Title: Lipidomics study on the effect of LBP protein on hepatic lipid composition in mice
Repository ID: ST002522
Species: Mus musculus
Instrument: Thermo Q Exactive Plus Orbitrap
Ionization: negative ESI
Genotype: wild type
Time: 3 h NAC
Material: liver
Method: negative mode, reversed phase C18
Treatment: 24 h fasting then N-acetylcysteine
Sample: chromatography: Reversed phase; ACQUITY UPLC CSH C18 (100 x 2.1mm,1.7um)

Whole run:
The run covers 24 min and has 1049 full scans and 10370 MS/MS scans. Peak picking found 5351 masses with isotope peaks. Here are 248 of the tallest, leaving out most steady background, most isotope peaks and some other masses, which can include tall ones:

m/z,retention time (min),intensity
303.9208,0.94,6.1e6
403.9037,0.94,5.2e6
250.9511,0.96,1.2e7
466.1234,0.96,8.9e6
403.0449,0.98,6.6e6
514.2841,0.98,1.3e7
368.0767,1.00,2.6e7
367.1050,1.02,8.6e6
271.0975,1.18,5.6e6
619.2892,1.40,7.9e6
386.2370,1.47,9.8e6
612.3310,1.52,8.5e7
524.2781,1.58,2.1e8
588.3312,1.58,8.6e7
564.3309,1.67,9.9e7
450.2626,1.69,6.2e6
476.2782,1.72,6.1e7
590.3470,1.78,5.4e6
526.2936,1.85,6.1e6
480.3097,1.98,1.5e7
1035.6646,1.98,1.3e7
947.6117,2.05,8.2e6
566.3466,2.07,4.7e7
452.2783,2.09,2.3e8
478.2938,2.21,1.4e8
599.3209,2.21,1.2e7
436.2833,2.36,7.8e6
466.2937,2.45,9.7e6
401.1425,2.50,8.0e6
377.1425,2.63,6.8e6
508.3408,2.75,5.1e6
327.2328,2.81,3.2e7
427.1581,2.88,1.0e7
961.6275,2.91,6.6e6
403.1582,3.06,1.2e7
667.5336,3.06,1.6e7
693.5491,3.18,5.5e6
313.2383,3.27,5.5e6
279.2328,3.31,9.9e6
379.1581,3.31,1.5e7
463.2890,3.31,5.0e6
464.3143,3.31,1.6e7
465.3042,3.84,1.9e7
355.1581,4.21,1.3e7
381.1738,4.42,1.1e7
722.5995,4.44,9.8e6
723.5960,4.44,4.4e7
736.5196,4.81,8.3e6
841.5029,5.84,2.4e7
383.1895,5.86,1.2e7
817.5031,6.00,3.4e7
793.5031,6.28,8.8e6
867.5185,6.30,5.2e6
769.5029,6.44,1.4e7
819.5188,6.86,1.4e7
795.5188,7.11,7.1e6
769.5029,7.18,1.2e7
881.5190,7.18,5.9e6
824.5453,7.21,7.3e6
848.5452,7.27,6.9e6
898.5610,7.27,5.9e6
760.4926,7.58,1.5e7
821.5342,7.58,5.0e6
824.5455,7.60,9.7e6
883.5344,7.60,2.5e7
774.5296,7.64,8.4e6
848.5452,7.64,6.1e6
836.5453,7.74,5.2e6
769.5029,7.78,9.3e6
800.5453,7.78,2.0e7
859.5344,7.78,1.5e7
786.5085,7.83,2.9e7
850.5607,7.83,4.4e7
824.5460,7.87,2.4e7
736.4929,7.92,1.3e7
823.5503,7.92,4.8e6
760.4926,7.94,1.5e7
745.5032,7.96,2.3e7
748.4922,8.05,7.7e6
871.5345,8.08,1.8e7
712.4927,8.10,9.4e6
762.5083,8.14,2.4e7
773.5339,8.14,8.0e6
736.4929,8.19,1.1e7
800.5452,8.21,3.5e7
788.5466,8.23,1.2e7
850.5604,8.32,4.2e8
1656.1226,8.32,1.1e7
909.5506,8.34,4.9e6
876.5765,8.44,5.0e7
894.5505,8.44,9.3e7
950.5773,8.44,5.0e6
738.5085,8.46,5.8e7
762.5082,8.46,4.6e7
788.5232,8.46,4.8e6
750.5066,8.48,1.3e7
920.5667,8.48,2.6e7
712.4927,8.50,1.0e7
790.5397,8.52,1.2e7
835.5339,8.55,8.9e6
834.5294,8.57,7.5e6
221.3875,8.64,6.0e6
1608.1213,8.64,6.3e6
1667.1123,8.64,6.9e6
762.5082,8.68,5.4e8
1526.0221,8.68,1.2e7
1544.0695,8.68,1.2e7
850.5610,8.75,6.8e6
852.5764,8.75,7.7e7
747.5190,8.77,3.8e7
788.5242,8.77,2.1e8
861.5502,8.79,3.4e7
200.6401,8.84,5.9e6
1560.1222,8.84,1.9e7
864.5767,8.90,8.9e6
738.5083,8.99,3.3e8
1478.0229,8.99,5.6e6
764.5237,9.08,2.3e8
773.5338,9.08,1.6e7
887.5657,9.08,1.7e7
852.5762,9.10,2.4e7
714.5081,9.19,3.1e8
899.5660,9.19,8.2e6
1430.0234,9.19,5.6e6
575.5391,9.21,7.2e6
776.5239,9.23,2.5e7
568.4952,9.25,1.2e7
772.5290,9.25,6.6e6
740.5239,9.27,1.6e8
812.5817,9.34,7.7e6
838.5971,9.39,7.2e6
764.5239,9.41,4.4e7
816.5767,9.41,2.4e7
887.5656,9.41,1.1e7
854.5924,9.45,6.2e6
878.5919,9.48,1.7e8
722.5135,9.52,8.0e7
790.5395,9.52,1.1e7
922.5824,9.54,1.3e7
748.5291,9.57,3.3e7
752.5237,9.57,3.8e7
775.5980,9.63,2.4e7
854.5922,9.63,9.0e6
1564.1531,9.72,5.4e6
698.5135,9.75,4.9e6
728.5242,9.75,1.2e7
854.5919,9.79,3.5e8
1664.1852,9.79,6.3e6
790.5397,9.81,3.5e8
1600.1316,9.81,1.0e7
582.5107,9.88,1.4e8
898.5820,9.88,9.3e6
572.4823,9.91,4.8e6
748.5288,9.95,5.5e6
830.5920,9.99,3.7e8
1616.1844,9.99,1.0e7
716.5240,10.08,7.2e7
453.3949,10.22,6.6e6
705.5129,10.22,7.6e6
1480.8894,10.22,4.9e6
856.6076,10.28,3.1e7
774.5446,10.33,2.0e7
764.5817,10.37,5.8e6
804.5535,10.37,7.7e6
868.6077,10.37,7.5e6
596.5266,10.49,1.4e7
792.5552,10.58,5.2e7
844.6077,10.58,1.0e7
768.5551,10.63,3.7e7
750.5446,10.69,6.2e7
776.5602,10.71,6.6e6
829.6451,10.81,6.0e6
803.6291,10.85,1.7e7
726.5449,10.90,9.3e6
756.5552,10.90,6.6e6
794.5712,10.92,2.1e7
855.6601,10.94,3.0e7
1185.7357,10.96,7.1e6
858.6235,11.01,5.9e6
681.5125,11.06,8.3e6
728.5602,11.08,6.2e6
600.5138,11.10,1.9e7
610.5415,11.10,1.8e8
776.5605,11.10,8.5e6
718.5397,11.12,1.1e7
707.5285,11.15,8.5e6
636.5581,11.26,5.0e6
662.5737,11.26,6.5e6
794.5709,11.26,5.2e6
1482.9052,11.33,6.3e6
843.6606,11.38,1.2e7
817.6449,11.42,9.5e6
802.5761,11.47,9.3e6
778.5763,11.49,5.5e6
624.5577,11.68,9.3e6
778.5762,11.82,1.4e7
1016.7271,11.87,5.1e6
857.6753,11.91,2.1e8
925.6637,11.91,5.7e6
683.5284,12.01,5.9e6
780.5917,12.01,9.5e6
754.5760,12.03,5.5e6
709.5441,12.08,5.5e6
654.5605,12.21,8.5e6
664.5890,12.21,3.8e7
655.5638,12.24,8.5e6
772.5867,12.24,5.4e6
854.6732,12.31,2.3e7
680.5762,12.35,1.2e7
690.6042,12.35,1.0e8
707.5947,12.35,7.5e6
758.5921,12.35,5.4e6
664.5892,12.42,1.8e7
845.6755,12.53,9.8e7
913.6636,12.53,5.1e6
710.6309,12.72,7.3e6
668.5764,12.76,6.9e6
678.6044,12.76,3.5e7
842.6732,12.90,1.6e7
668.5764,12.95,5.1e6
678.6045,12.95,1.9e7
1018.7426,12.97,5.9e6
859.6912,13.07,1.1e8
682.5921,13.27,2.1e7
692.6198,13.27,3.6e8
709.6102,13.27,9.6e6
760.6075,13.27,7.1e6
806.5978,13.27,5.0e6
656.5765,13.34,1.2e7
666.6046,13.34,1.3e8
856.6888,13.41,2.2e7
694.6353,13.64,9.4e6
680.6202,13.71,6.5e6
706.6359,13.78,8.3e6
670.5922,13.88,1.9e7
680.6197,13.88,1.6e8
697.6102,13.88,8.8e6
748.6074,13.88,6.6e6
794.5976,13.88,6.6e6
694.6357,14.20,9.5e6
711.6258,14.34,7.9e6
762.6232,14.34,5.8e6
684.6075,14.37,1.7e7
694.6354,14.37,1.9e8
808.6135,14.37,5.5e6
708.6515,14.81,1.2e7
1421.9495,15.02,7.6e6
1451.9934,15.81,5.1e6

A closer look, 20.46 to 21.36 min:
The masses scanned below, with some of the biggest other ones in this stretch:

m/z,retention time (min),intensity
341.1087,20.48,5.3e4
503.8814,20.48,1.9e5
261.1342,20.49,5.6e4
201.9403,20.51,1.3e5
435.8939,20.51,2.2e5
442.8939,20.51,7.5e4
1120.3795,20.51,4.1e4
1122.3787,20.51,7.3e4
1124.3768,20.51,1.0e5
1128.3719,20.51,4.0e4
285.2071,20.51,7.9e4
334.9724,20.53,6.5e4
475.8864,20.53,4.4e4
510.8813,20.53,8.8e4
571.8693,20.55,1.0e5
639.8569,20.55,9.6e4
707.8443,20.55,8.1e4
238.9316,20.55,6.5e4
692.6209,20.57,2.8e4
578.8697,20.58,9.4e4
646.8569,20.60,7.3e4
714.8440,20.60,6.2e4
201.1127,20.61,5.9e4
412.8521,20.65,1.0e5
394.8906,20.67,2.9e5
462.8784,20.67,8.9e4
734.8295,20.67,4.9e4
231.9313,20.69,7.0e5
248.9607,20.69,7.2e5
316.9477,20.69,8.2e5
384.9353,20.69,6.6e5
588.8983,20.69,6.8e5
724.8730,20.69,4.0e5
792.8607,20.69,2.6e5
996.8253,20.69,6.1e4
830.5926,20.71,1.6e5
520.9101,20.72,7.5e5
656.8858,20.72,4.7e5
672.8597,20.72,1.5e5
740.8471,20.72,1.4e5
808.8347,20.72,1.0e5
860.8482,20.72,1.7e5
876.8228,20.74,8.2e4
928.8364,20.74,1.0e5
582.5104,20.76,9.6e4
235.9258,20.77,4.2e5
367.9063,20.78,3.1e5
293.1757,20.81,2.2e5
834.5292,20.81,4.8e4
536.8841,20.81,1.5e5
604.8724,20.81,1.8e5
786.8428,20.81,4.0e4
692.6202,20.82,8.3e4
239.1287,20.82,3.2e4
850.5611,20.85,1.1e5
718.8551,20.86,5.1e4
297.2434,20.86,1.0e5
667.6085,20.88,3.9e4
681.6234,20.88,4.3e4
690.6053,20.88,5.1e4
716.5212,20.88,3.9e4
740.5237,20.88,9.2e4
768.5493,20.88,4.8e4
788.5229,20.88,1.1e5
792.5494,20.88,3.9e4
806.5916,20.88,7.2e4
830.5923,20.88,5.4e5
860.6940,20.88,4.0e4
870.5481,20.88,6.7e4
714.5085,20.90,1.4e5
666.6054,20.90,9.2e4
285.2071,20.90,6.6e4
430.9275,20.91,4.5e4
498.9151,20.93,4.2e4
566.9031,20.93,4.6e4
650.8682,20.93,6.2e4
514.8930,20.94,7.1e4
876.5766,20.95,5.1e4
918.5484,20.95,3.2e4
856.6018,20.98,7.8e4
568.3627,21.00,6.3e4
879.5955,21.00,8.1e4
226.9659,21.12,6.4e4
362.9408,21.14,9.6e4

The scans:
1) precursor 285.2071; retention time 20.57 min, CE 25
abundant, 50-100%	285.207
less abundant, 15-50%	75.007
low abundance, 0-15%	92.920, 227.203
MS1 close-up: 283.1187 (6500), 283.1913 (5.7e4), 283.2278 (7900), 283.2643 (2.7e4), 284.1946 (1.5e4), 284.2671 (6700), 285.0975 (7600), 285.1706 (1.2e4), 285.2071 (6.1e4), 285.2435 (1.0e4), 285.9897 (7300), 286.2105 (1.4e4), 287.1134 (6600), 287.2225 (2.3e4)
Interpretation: Ion formula probably C16H29O4-.

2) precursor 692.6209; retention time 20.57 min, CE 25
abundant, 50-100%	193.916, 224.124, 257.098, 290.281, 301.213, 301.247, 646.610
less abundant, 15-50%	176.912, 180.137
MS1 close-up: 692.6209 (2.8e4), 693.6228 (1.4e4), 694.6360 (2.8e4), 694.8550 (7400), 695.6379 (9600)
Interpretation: Ion formula probably C43H82NO5-. Much of the strong signal is not assigned to this ion.

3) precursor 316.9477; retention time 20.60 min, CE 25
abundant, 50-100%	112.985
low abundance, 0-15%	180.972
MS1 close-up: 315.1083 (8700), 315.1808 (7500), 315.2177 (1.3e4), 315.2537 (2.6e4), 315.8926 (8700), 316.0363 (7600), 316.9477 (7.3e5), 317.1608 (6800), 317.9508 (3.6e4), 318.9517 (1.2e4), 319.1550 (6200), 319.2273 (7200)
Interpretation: Likely salt cluster ion: C5HO6F6Na2-.

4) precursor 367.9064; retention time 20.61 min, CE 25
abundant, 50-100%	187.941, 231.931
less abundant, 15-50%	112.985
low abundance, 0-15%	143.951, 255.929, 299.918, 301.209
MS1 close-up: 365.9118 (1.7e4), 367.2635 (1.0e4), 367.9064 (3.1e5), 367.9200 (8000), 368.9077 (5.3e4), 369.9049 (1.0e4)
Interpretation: Likely inorganic or metal-containing ion.

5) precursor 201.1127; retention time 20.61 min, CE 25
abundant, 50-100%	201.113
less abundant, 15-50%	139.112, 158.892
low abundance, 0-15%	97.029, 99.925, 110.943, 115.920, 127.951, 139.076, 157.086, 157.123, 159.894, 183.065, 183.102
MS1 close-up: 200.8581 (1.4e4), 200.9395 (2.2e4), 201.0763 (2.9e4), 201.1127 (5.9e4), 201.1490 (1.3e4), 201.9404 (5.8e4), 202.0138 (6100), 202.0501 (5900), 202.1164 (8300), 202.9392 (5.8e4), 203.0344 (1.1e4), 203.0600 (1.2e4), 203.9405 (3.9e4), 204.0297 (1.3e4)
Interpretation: Ion formula probably C10H17O4-. A better scan would help confirm this. The spectrum may be mixed.

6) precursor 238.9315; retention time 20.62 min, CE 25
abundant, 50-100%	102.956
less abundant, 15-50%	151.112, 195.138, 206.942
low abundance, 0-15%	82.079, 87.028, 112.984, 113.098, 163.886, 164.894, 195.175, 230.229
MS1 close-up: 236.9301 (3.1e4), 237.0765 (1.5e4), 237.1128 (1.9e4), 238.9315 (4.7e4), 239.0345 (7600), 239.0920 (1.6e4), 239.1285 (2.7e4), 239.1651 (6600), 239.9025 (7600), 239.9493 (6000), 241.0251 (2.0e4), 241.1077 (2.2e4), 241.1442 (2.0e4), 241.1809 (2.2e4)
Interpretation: Likely inorganic or metal-containing ion. The spectrum may be mixed.

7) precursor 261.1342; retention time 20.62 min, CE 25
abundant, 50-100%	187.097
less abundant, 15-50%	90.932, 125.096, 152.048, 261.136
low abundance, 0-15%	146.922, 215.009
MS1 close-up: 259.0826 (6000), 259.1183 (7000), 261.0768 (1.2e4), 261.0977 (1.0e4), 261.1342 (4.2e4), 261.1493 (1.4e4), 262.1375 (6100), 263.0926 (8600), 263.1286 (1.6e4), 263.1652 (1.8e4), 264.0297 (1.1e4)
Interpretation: Ion formula probably C12H21O6-.
Peak assignments: m/z 261.136 precursor; m/z 187.097 C9H15O4- (loss of C3H6O2); m/z 125.096 C8H13O- (loss of C4H8O5)

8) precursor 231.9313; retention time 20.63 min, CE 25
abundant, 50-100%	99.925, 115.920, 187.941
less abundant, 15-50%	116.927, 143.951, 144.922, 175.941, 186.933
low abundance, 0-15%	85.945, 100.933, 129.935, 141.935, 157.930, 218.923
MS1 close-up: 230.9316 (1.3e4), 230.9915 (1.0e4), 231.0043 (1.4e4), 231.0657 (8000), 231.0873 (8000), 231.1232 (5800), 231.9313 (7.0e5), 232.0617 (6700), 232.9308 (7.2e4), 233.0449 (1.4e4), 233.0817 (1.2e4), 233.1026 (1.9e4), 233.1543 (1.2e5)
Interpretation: Likely inorganic or metal-containing ion.

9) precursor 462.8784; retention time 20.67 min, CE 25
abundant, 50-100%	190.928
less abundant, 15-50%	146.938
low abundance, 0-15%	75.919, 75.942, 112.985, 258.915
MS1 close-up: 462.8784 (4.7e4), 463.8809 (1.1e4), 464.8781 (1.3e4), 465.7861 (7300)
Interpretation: Likely inorganic or metal-containing ion.

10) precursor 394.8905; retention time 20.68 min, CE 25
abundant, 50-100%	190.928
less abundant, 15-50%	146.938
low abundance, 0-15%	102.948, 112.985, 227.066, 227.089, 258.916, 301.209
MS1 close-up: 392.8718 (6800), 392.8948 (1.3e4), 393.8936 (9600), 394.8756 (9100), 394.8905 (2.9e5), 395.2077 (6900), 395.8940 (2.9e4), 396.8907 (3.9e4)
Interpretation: Likely inorganic or metal-containing ion.

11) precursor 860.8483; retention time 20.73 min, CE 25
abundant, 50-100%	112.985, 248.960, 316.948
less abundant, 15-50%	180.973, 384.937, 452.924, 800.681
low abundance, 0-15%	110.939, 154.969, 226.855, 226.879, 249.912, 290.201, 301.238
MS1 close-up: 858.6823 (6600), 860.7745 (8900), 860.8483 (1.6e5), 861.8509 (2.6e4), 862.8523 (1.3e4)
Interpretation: Likely salt cluster ion: C13H9O22F6Na10-.

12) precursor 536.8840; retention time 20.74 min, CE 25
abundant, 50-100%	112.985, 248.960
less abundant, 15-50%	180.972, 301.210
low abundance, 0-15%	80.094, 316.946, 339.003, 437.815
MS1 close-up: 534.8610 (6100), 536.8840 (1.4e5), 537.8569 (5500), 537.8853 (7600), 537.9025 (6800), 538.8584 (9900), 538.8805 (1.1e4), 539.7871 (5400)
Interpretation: Likely inorganic or metal-containing ion.

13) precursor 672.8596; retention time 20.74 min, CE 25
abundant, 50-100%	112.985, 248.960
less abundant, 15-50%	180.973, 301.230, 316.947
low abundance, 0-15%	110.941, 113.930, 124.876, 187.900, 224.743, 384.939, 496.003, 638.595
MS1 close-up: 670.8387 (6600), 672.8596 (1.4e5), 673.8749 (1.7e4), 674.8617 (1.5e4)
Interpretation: Likely inorganic or metal-containing ion.

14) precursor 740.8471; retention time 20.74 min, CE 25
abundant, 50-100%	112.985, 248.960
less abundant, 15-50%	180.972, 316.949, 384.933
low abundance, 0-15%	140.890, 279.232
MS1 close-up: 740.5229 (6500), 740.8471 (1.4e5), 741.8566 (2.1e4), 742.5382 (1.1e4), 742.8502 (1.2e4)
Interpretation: Likely salt cluster ion: C11H11O22Na9K-.

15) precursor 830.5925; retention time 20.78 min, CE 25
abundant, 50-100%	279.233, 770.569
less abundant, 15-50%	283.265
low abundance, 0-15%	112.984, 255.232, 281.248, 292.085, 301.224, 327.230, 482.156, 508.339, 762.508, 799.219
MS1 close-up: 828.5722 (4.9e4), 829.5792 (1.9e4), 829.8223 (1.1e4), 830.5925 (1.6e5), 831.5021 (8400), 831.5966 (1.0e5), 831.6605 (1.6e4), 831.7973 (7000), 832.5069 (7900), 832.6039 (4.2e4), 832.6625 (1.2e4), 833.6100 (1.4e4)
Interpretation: Level 3: PC 18:0_18:2 | C44H84NO8P | [M+HCOO]-.
Peak assignments: m/z 770.569 C43H81NO8P- (loss of C2H4O2); m/z 327.230 C15H36O5P-; m/z 283.265 C18H35O2-; m/z 281.248 C18H33O2-; m/z 279.233 C18H31O2-; m/z 255.232 C16H31O2-

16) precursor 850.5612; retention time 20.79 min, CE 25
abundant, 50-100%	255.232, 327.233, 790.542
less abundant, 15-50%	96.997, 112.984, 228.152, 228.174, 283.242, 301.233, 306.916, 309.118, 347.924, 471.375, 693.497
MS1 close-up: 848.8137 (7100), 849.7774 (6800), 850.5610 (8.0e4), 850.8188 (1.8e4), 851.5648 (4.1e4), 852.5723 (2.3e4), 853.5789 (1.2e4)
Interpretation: PC 16:0_22:6, C46H80NO8P, [M+HCOO]-; phosphatidylcholine by its class-specific fragments.
Peak assignments: m/z 693.497 C43H67NO6-•; m/z 327.233 C22H31O2-; m/z 283.242 C21H31-; m/z 255.232 C16H31O2-

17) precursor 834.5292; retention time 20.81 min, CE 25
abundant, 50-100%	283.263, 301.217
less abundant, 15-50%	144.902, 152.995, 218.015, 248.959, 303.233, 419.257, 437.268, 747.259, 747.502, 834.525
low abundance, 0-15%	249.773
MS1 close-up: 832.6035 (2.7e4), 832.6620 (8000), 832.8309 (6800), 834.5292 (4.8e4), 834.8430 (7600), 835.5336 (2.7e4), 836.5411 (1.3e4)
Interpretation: C46H77NO10P-; most likely C46H78NO10P as [M-H]-. No structure assigned.
Peak assignments: m/z 834.525 precursor; m/z 437.268 C21H42O7P-; m/z 419.257 C21H40O6P-; m/z 303.233 C20H31O2-; m/z 301.217 C20H29O2-; m/z 283.263 C18H35O2-; m/z 152.995 C3H6O5P-

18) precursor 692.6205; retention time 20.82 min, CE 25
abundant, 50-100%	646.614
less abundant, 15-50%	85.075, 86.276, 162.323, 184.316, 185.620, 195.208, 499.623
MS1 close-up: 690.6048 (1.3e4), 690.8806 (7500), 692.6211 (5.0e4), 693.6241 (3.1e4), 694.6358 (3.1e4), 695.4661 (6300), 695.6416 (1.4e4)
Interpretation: Composition C43H82NO5-; not identified further.

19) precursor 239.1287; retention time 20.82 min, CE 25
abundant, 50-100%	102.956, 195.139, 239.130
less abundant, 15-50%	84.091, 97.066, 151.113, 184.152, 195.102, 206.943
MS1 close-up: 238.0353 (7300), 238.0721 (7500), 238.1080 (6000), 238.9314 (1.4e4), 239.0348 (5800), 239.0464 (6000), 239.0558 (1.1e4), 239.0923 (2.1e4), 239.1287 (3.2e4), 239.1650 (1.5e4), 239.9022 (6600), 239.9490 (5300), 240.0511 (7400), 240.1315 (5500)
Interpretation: Ion formula probably C13H19O4-. Another ion of the same compound would help confirm this. The spectrum may be mixed.

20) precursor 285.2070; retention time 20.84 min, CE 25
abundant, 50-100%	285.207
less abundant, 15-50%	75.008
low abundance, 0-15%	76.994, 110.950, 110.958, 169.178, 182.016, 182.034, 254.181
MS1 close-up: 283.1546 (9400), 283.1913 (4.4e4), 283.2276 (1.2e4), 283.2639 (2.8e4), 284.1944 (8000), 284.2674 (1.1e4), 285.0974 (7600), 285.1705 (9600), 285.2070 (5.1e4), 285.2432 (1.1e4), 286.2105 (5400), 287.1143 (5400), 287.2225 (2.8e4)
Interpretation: Ion formula probably C16H29O4-. A better scan would help confirm this.

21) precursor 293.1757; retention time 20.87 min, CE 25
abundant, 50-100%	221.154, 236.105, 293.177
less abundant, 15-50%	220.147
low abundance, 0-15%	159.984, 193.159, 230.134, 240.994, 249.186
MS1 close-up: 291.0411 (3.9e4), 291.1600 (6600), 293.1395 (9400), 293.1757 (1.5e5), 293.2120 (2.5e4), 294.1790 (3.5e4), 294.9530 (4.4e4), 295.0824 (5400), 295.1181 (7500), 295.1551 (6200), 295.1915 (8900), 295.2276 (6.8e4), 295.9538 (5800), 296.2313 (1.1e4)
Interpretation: C17H25O4-; most likely C17H26O4 as [M-H]-. No structure assigned.
Ranked candidates for C17H26O4 [M-H]-: CC(C)(C)C1=CC(O)(CCC(=O)O)C=C(C(C)(C)C)C1=O, p=36%; CCOC(=O)C1=CC(O)(C(C)(C)C)C(=O)C(C(C)(C)C)=C1, p=4%; (3,5-ditert-butyl-4-hydroxyphenyl) 3-hydroxypropanoate, CC(C)(C)c1cc(OC(=O)CCO)cc(C(C)(C)C)c1O, p=4%; none of these, p=56%
Peak assignments: m/z 293.177 precursor; m/z 249.186 C16H25O2- (loss of CO2); m/z 236.105 C13H16O4-•; m/z 221.154 C14H21O2- (loss of C3H4O2); m/z 220.147 C14H20O2-•; m/z 193.159 C13H21O- (loss of C4H4O3)

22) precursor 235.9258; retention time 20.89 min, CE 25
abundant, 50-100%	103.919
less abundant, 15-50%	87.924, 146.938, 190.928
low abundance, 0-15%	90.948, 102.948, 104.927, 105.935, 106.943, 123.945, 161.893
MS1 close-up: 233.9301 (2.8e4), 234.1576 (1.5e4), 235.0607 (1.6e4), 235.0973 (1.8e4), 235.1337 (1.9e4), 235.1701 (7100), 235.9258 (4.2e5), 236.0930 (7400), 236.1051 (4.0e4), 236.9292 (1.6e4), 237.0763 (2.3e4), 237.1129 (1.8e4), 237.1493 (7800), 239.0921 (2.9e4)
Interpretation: Likely inorganic or metal-containing ion.

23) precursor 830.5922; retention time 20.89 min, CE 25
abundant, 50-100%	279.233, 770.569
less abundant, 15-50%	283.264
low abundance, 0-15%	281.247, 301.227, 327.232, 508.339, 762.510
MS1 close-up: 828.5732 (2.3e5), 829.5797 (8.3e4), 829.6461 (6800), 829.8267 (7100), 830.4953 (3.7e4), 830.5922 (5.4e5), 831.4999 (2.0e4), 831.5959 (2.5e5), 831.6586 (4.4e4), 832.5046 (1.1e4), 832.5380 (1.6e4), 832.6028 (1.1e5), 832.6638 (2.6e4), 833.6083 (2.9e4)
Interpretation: PC 18:0_18:2, C44H84NO8P, [M+HCOO]-; phosphatidylcholine by its class-specific fragments.
Peak assignments: m/z 770.569 C43H81NO8P- (loss of C2H4O2); m/z 508.339 C25H51NO7P-; m/z 327.232 C22H31O2-; m/z 283.264 C18H35O2-; m/z 279.233 C18H31O2-

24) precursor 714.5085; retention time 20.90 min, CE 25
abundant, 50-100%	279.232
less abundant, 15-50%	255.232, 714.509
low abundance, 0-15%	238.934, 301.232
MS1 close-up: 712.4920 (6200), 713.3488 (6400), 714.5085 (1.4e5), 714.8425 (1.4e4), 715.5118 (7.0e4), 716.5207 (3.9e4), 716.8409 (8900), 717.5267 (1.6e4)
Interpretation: C39H73NO8P-; most likely C39H74NO8P as [M-H]-. No structure assigned.
Peak assignments: m/z 714.509 precursor; m/z 279.232 C18H31O2-

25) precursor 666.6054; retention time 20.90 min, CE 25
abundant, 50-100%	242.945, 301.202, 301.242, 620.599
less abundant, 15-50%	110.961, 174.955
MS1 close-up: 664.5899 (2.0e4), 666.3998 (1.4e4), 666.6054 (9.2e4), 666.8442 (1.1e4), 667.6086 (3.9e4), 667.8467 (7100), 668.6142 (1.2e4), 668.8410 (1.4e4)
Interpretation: Composition C41H80NO5-; not identified further.
Peak assignments: m/z 620.599 C40H78NO3- (loss of CH2O2); m/z 301.242 C20H31NO-•; m/z 301.202 C16H29O5-

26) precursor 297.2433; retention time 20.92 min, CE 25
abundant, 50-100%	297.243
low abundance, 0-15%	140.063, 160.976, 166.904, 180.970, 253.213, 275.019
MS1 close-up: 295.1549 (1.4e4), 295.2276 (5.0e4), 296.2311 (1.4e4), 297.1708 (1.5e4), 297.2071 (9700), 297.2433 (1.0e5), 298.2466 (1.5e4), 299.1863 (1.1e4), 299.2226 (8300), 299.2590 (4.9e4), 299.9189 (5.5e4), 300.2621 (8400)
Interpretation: Composition C18H33O3-; not identified further. A better scan would help confirm this.

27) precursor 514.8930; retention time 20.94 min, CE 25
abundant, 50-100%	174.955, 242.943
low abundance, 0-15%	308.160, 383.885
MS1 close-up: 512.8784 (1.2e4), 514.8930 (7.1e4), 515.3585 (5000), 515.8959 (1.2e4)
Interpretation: Likely inorganic or metal-containing ion.

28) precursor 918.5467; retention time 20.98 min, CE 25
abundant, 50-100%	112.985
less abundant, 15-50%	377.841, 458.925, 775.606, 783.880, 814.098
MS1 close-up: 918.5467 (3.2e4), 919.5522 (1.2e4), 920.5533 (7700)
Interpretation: Ion formula probably C48H82NNaO12P-. Another ion of the same compound would help confirm this. Much of the strong signal is not assigned to this ion.

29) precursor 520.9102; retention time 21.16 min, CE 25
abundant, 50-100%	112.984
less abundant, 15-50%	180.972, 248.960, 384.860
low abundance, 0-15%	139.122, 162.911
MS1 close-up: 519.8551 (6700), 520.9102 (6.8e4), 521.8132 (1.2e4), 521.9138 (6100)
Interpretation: Likely inorganic or metal-containing ion.

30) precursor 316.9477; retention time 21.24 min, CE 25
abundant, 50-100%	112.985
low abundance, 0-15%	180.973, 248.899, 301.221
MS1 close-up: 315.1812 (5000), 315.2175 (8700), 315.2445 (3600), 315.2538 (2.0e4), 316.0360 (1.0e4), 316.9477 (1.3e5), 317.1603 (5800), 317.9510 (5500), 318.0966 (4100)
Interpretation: Likely inorganic or metal-containing ion.

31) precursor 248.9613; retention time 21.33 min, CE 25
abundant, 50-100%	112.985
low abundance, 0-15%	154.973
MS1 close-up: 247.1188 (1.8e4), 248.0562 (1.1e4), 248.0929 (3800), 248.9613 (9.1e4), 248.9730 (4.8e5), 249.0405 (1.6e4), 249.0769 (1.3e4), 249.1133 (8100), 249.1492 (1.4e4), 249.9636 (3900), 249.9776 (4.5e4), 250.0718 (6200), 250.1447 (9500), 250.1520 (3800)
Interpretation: Likely inorganic or metal-containing ion. A better scan would help confirm this. The spectrum may be mixed.

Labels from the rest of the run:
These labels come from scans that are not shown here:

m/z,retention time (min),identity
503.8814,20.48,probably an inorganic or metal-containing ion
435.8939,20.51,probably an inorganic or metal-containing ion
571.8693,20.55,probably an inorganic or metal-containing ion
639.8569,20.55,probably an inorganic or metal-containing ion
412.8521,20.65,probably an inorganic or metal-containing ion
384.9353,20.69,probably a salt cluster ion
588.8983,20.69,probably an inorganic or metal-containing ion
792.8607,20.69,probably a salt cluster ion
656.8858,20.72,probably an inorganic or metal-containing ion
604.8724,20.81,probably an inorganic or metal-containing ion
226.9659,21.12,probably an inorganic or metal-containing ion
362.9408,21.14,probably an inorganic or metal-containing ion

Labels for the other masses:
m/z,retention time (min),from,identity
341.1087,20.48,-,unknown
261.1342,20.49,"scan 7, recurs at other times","tentatively C12H21O6- (perhaps background, or a peak's tail)"
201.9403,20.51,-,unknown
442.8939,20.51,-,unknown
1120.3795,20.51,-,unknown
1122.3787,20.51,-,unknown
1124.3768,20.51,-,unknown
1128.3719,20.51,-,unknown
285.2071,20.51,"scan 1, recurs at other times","tentatively C16H29O4- (perhaps background, or a peak's tail)"
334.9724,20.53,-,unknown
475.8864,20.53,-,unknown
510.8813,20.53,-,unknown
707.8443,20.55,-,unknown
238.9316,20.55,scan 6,probably an inorganic or metal-containing ion
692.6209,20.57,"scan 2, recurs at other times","tentatively C43H82NO5- (the spectrum may be mixed) (perhaps background, or a peak's tail)"
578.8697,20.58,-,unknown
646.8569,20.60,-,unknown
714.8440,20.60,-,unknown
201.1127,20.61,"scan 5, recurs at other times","tentatively C10H17O4- (the spectrum may be mixed) (perhaps background, or a peak's tail)"
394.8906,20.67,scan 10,probably an inorganic or metal-containing ion
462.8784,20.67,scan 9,probably an inorganic or metal-containing ion
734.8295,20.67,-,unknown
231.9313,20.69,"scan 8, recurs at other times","probably an inorganic or metal-containing ion (perhaps background, or a peak's tail)"
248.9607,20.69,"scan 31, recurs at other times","probably an inorganic or metal-containing ion (perhaps background, or a peak's tail)"
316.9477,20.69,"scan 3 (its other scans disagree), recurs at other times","probably a salt cluster ion (perhaps background, or a peak's tail)"
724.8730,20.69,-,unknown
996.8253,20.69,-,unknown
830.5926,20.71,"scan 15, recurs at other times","PC 18:0_18:2, C44H84NO8P [M+HCOO]- (perhaps background, or a peak's tail)"
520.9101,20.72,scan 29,probably an inorganic or metal-containing ion
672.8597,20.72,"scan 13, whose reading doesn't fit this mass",unknown
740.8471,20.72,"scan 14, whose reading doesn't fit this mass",unknown
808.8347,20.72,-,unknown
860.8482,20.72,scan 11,probably a salt cluster ion
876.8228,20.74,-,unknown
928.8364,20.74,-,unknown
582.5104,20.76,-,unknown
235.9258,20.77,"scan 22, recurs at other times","probably an inorganic or metal-containing ion (perhaps background, or a peak's tail)"
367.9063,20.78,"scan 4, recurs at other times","probably an inorganic or metal-containing ion (perhaps background, or a peak's tail)"
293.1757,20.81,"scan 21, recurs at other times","probably C17H26O4 [M-H]- (perhaps background, or a peak's tail)"
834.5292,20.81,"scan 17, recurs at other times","probably C46H78NO10P [M-H]- (perhaps background, or a peak's tail)"
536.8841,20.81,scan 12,probably an inorganic or metal-containing ion
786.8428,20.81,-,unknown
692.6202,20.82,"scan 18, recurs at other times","probably C43H82NO5- (perhaps background, or a peak's tail)"
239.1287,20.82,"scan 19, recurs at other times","tentatively C13H19O4- (the spectrum may be mixed) (perhaps background, or a peak's tail)"
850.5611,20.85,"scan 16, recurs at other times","PC 16:0_22:6, C46H80NO8P [M+HCOO]- (perhaps background, or a peak's tail)"
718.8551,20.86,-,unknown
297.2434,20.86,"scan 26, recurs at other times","probably C18H33O3- (perhaps background, or a peak's tail)"
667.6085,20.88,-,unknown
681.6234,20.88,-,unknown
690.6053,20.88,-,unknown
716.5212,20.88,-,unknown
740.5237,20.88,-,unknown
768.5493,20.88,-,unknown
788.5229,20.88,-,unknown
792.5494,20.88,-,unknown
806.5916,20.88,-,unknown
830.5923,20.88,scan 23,"PC 18:0_18:2, C44H84NO8P [M+HCOO]-"
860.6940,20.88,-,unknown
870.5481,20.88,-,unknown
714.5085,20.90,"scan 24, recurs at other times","probably C39H74NO8P [M-H]- (perhaps background, or a peak's tail)"
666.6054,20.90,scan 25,C41H80NO5-
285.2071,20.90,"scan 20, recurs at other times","tentatively C16H29O4- (perhaps background, or a peak's tail)"
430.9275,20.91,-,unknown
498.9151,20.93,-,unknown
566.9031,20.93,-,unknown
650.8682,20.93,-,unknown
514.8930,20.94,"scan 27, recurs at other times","probably an inorganic or metal-containing ion (perhaps background, or a peak's tail)"
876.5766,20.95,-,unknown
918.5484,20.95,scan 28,tentatively C48H82NNaO12P- (the spectrum may be mixed)
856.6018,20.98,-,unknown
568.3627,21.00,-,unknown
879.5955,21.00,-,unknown